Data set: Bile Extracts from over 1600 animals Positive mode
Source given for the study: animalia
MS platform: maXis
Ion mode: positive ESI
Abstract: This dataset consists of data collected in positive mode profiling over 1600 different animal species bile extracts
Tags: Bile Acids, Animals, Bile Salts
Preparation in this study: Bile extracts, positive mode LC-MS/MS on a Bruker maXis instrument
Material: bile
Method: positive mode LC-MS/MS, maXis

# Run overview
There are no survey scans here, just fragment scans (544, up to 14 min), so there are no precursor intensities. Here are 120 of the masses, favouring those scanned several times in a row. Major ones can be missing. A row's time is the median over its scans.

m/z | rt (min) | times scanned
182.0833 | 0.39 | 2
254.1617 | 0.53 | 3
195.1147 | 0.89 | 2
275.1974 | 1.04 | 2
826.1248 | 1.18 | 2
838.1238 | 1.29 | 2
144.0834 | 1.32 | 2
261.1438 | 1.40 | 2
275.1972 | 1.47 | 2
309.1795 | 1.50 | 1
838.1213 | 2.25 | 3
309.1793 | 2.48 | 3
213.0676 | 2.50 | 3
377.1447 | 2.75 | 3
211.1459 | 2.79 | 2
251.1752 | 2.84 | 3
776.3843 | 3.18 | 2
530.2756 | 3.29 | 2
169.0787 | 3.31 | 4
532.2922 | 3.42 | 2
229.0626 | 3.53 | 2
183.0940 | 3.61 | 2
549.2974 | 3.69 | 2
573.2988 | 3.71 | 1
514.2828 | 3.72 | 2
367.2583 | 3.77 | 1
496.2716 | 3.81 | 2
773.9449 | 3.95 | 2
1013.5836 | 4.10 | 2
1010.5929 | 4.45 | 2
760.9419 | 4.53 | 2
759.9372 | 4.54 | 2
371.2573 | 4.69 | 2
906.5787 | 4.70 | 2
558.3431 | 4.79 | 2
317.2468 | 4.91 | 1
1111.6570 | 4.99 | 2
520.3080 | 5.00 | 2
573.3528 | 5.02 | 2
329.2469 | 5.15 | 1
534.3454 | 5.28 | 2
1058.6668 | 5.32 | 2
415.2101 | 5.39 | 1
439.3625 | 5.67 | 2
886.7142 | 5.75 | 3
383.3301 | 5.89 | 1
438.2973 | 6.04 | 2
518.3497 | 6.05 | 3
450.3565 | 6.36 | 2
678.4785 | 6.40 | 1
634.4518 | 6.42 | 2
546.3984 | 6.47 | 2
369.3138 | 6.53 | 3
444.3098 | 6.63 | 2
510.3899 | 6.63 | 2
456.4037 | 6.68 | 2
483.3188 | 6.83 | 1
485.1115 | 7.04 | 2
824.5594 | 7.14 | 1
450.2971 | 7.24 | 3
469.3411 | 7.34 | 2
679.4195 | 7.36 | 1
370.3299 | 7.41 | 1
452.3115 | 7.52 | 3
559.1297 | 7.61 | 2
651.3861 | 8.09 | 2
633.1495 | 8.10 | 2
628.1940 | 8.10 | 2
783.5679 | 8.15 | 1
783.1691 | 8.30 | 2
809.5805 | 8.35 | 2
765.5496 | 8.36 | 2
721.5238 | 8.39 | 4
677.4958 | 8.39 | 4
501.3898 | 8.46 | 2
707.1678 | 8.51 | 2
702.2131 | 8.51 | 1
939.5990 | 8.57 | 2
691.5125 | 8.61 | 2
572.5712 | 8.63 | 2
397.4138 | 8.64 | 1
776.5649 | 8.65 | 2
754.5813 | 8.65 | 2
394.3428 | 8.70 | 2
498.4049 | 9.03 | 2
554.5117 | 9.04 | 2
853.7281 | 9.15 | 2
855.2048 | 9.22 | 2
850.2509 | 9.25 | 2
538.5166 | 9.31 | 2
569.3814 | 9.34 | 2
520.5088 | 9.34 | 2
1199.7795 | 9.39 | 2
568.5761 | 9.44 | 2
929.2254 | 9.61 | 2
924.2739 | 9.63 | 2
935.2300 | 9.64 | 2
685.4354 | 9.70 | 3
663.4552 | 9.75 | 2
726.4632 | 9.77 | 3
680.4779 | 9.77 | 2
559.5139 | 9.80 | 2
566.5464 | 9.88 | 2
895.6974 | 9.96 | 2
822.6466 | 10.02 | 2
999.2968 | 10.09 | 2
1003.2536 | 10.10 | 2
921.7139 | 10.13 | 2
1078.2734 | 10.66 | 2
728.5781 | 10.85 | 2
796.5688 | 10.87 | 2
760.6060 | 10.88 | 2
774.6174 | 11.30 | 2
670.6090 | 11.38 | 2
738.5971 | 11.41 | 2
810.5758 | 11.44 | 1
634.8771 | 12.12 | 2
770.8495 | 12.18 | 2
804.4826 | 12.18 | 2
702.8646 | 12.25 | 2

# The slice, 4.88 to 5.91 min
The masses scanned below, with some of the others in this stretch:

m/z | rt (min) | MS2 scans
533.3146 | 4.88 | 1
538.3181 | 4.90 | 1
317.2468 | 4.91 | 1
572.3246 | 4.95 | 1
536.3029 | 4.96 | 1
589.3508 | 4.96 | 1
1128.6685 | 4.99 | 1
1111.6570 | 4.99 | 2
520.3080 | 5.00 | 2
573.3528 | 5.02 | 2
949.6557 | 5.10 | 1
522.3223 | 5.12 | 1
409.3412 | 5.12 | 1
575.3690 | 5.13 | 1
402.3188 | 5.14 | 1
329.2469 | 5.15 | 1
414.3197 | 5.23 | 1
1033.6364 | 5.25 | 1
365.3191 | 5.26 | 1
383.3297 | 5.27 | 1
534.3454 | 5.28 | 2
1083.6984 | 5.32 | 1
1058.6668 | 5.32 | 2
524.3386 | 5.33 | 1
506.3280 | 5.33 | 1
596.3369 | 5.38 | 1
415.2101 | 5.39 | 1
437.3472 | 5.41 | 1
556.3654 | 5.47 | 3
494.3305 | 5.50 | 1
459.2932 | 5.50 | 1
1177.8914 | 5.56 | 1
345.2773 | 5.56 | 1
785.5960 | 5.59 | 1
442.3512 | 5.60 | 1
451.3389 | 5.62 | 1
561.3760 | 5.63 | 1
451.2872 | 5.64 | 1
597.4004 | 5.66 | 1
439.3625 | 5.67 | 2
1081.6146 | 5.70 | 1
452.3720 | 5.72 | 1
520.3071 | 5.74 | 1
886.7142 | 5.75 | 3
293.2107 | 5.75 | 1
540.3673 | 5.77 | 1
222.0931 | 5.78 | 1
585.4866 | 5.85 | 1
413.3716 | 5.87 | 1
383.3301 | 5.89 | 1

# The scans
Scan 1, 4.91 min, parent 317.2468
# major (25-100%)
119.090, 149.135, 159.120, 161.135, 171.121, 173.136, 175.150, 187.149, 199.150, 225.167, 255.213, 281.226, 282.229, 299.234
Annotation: Precursor loses 2 H2O to 281.226. Tentative composition C21H33O2+. This scan alone may not settle the call. Some main peaks are unassigned, so the spectrum may be mixed.

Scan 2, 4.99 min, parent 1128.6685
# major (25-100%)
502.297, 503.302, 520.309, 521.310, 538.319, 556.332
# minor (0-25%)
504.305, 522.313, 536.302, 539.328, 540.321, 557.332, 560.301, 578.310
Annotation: The ion is C58H102N3O14S2+. Another ion of the same compound would help confirm this. Some main peaks are unassigned, so the spectrum may be mixed.

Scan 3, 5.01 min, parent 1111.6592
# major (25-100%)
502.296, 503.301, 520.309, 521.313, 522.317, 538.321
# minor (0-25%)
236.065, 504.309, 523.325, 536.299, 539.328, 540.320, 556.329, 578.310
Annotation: Tentative composition C58H99N2O14S2+. Some main peaks are unassigned, so the spectrum may be mixed.

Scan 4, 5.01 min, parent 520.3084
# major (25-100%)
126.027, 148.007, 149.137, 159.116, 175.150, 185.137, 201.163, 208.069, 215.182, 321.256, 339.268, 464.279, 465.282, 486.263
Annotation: C29H46NO5S+; most likely C29H49NO7S as [M+H-2H2O]+. No structure assigned. This scan alone may not settle the call.
Structure candidates for C29H49NO7S [M+H-2H2O]+, most likely first:
- CC(C(=O)CCC(C)C1CCC2C3C(O)CC4CC(O)CCC4(C)C3CCC12C)C(=O)NCCS(=O)(=O)O (in silico), p=0.11
- none of these, p=0.89

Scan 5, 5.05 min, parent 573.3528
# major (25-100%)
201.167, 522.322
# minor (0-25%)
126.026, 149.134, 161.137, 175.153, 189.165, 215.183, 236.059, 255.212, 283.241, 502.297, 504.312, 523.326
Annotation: Elutes with scan 4, and together they fit one molecule, C29H49NO7S, as [M+H-2H2O]+ there and [M+NH4]+ here. So this ion is probably C29H53N2O7S+.

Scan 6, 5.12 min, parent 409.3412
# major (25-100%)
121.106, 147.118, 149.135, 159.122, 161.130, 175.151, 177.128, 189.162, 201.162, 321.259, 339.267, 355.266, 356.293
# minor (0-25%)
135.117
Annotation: The ion is C24H45N2O3+. Another ion of the same compound would help confirm this.

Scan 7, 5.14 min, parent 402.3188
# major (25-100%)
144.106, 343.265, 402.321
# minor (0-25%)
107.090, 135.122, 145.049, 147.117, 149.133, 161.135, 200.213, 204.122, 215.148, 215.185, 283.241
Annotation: Formula: undetermined. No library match.

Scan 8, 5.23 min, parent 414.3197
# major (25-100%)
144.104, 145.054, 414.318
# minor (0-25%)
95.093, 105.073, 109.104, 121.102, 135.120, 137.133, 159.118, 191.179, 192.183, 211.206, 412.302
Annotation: The ion is C23H44NO5+. This scan alone may not settle the call.

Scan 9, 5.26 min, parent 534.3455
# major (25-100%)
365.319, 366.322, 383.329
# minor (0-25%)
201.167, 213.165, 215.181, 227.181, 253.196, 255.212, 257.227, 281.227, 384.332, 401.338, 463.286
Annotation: Tentative composition C27H52NO7S+.

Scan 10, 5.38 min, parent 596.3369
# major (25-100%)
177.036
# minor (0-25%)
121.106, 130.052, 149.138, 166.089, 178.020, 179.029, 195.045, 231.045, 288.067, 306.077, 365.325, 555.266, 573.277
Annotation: C30H50N3O7S+; most likely C30H49N3O7S as [M+H]+. No structure assigned. This scan alone may not settle the call.
Structure candidates for C30H49N3O7S [M+H]+, most likely first:
- CC(C)=CCCC(C)=CCCC(C)=CCCC(C)=CCS(=O)CC(NC(=O)CCC(N)C(=O)O)C(=O)NCC(=O)O (in silico), p=0.15
- none of these, p=0.85

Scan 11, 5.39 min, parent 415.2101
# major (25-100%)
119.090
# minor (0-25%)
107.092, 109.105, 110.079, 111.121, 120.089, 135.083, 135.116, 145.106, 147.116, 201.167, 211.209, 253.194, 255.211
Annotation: Assigned product ions: 255.211 C19H27+, 253.194 C19H25+, 147.116 C11H15+, 135.116 C10H15+, 135.083 C9H11O+. C24H31O6+; most likely C24H30O6 as [M+H]+. No structure assigned. Some main peaks are unassigned, so the spectrum may be mixed.

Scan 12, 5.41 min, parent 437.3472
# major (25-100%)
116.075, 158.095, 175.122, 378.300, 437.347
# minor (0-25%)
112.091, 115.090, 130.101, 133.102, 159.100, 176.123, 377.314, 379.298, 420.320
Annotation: Precursor loses NH3 to 420.320. Probably FA 18:2 amide of arginine, C24H44N4O3, as [M+H]+.

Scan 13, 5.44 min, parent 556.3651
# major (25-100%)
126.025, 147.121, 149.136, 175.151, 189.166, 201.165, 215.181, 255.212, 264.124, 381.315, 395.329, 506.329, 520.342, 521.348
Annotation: Precursor loses 2 H2O to 520.342. Tentatively Phe-CA, CC(CCC(=O)NC(Cc1ccccc1)C(=O)O)C1CCC2C3C(O)CC4CC(O)CCC4(C)C3CC(O)C12C or a related isomer (C33H49NO6, [M+H]+). This scan alone may not settle the call.
Structure candidates for C33H49NO6 [M+H]+, most likely first:
- Phe-CA, CC(CCC(=O)NC(Cc1ccccc1)C(=O)O)C1CCC2C3C(O)CC4CC(O)CCC4(C)C3CC(O)C12C, p=0.19
- none of these, p=0.81

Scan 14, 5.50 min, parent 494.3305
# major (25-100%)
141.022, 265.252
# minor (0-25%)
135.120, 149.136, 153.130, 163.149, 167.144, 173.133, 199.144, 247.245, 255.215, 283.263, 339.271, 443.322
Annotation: Tentative composition C24H48NO9+. Another ion of the same compound would help confirm this.

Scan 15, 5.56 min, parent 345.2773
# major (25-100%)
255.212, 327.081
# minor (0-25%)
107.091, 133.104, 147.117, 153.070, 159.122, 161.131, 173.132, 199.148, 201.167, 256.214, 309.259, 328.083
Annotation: Precursor loses 2 H2O to 309.259. Tentative composition C23H37O2+. This scan alone may not settle the call.

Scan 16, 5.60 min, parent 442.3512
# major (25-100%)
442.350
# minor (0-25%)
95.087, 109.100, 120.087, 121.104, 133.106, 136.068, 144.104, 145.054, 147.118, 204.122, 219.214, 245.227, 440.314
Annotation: Small ions: 95.087 C7H11+. Formula: undetermined. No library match.

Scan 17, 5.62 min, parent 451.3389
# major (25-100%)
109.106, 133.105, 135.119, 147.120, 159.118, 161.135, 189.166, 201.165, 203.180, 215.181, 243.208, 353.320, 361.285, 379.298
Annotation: Peaks explained: 379.298 C27H39O+, 353.320 C26H41+, 215.181 C16H23+, 201.165 C15H21+, 189.166 C14H21+, 161.135 C12H17+. Tentative composition C27H47O5+. Some main peaks are unassigned, so the spectrum may be mixed.

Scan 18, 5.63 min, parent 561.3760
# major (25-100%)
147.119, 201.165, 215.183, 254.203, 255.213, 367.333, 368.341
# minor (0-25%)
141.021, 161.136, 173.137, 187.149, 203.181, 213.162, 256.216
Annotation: Tentative composition C33H53O7+.
Structure candidates for C33H52O7 [M+H]+, most likely first:
- Vitamin D3 glucosiduronate, C=C1CCC(OC2OC(C(=O)O)C(O)C(O)C2O)CC1=CC=C1CCCC2(C)C1CCC2C(C)CCCC(C)C, p=0.29
- none of these, p=0.71

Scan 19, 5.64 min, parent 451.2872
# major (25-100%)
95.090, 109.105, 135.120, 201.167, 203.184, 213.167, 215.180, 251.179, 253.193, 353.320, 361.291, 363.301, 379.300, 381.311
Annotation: The ion is C27H40NaO4+. Another ion of the same compound would help confirm this.

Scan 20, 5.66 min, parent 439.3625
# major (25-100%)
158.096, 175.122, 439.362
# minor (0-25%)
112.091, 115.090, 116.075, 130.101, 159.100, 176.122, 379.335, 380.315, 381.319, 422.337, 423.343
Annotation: Precursor loses NH3 to 422.337. A weak lead: FA 18:1 amide of arginine, C24H46N4O3, [M+H]+.

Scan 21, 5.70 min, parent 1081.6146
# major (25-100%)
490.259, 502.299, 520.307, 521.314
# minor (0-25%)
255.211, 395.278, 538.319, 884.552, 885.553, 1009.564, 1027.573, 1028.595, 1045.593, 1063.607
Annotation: Precursor loses H2O to 1063.607, 2 H2O to 1045.593. Tentative composition C54H94N2NaO14S2+. Another ion of the same compound would help confirm this.

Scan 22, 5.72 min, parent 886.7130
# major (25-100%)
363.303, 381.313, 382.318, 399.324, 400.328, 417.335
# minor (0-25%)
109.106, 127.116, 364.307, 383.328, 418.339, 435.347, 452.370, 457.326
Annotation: Tentatively C=CCOCCCC(C)C1CCC2C3C(O)CC4CC(O)CCC4(C)C3CC(O)C12C or a related isomer (C27H46O4, [2M+NH4]+). Likely class: Steroids and steroid derivatives. Another ion of the same compound would help confirm this.

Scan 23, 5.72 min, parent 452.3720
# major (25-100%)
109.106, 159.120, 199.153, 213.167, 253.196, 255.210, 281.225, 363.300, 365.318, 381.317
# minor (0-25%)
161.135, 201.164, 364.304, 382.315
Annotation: Appears at about the same time as scan 22, and together they fit one molecule, C27H46O4, as [2M+NH4]+ there and [M+NH4]+ here. That would make the ion C27H50NO4+.

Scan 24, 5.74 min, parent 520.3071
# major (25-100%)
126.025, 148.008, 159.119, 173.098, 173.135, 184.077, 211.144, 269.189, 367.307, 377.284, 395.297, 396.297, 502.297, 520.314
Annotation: Precursor loses H2O to 502.297. Formula: undetermined. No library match.

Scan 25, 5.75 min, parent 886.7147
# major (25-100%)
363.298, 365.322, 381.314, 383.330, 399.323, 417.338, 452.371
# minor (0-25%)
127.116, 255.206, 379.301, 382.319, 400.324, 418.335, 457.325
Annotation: Tentatively C=CCOCCCC(C)C1CCC2C3C(O)CC4CC(O)CCC4(C)C3CC(O)C12C or a related isomer (C27H46O4, [2M+NH4]+). Another ion of the same compound would help confirm this.

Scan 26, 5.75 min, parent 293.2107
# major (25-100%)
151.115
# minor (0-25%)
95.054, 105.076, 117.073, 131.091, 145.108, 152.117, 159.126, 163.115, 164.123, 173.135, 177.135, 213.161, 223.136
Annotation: Tentative composition C18H29O3+. This scan alone may not settle the call. Some main peaks are unassigned, so the spectrum may be mixed.

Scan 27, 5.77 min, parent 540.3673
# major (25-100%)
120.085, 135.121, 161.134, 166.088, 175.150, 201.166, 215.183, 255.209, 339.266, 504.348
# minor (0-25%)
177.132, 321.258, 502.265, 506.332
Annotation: Precursor loses 2 H2O to 504.348. Tentatively Phenylalanine conjugated chenodeoxycholic acid, CC(CCC(=O)NC(Cc1ccccc1)C(=O)O)C1CCC2C3C(O)CC4CC(O)CCC4(C)C3CCC12C or a related isomer (C33H49NO5, [M+H]+). Likely class: Steroids and steroid derivatives.
Structure candidates for C33H49NO5 [M+H]+, most likely first:
- Phenylalanine conjugated chenodeoxycholic acid, CC(CCC(=O)NC(Cc1ccccc1)C(=O)O)C1CCC2C3C(O)CC4CC(O)CCC4(C)C3CCC12C, p=0.16
- CC(CCC(=O)NC(CC(=O)O)c1ccccc1)C1CCC2C3C(O)CC4CC(O)CCC4(C)C3CCC12C, p=0.07
- Phe-DCA, CC(CCC(=O)NC(Cc1ccccc1)C(=O)O)C1CCC2C3CCC4CC(O)CCC4(C)C3CC(O)C12C, p=0.04
- none of these, p=0.73

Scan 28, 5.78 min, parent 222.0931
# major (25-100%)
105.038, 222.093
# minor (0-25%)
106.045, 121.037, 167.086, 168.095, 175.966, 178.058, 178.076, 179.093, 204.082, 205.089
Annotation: Precursor loses H2O to 204.082. Tentative composition C15H12NO+. This scan alone may not settle the call.

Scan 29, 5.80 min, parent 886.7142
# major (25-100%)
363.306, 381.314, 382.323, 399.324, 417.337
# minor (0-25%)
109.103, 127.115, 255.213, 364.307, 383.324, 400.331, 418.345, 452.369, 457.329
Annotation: Tentative composition C54H96NO8+. Another ion of the same compound would help confirm this.

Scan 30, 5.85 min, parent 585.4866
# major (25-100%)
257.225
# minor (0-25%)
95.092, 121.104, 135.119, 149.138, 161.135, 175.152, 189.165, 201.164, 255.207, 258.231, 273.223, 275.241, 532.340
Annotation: Tentative composition C38H65O4+.

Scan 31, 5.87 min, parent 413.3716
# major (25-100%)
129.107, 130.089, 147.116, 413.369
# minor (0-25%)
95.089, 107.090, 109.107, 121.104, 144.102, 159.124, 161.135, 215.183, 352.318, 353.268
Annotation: Formula: undetermined. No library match.

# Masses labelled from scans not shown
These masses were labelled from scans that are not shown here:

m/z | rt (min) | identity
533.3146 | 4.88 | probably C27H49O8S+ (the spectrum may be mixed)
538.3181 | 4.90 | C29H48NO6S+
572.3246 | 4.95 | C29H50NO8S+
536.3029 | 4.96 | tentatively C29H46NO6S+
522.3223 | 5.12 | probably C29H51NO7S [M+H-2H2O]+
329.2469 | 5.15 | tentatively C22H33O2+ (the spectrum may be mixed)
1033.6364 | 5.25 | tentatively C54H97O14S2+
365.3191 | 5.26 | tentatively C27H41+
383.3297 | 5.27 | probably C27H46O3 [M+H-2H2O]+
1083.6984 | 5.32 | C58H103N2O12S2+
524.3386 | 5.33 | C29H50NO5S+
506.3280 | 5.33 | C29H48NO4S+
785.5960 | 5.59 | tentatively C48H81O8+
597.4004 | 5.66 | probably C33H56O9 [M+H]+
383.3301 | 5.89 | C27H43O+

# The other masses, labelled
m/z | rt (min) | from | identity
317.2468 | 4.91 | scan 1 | tentatively C21H33O2+ (the spectrum may be mixed)
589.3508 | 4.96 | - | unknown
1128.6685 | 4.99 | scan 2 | probably C58H102N3O14S2+ (the spectrum may be mixed)
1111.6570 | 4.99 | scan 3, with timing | probably [2M+H]+ of the molecule that gives 520.3080 (C29H49NO7S)
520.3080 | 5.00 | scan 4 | probably C29H49NO7S [M+H-2H2O]+
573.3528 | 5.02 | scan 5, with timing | probably [M+NH4]+ of the molecule that gives 520.3080 (C29H49NO7S)
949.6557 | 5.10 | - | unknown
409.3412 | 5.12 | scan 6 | probably C24H45N2O3+
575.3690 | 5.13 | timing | probably [M+NH4]+ of the molecule that gives 522.3223 (C29H51NO7S)
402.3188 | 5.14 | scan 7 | unknown
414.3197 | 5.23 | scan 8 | probably C23H44NO5+
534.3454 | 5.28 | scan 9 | tentatively C27H52NO7S+
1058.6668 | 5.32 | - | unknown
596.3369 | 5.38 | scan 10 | probably C30H49N3O7S [M+H]+
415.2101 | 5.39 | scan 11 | probably C24H30O6 [M+H]+ (the spectrum may be mixed)
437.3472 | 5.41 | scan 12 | likely FA 18:2 amide of arginine, C24H44N4O3 [M+H]+
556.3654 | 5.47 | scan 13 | tentatively Phe-CA or an isomer, C33H49NO6 [M+H]+
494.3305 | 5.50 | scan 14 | tentatively C24H48NO9+
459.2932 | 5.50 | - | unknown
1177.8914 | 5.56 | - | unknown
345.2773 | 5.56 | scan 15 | tentatively C23H37O2+
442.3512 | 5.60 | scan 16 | unknown
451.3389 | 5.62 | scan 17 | tentatively C27H47O5+ (the spectrum may be mixed)
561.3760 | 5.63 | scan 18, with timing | probably [M+H-2H2O]+ of the molecule that gives 597.4004 (C33H56O9)
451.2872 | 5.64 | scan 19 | probably C27H40NaO4+
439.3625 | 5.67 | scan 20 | tentatively FA 18:1 amide of arginine, C24H46N4O3 [M+H]+
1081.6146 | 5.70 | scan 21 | tentatively C54H94N2NaO14S2+
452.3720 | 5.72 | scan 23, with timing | probably [M+NH4]+ of the molecule that gives 886.7142 (C27H46O4)
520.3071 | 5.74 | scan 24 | unknown
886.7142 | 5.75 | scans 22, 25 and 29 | tentatively C=CCOCCCC(C)C1CCC2C3C(O)CC4CC(O)CCC4(C)C3CC(O)C12C or an isomer, C27H46O4 [2M+NH4]+
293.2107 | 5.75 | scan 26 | tentatively C18H29O3+ (the spectrum may be mixed)
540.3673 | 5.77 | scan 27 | tentatively Phenylalanine conjugated chenodeoxycholic acid or an isomer, C33H49NO5 [M+H]+
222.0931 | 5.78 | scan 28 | tentatively C15H12NO+
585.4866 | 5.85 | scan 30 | tentatively C38H65O4+
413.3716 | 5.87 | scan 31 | unknown

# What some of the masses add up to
- At 5.00 min, 3 masses probably come from one molecule, C29H49NO7S: 520.3080 [M+H-2H2O]+, 573.3528 [M+NH4]+ and 1111.6570 [2M+H]+.
- At 5.12 min, 2 masses probably come from one molecule, C29H51NO7S: 522.3223 [M+H-2H2O]+ and 575.3690 [M+NH4]+.
- At 5.66 min, 2 masses probably come from one molecule, C33H56O9: 597.4004 [M+H]+ and 561.3760 [M+H-2H2O]+.
- At 5.75 min, 2 masses probably come from one molecule, tentatively C=CCOCCCC(C)C1CCC2C3C(O)CC4CC(O)CCC4(C)C3CC(O)C12C or an isomer (C27H46O4): 886.7142 [2M+NH4]+ and 452.3720 [M+NH4]+.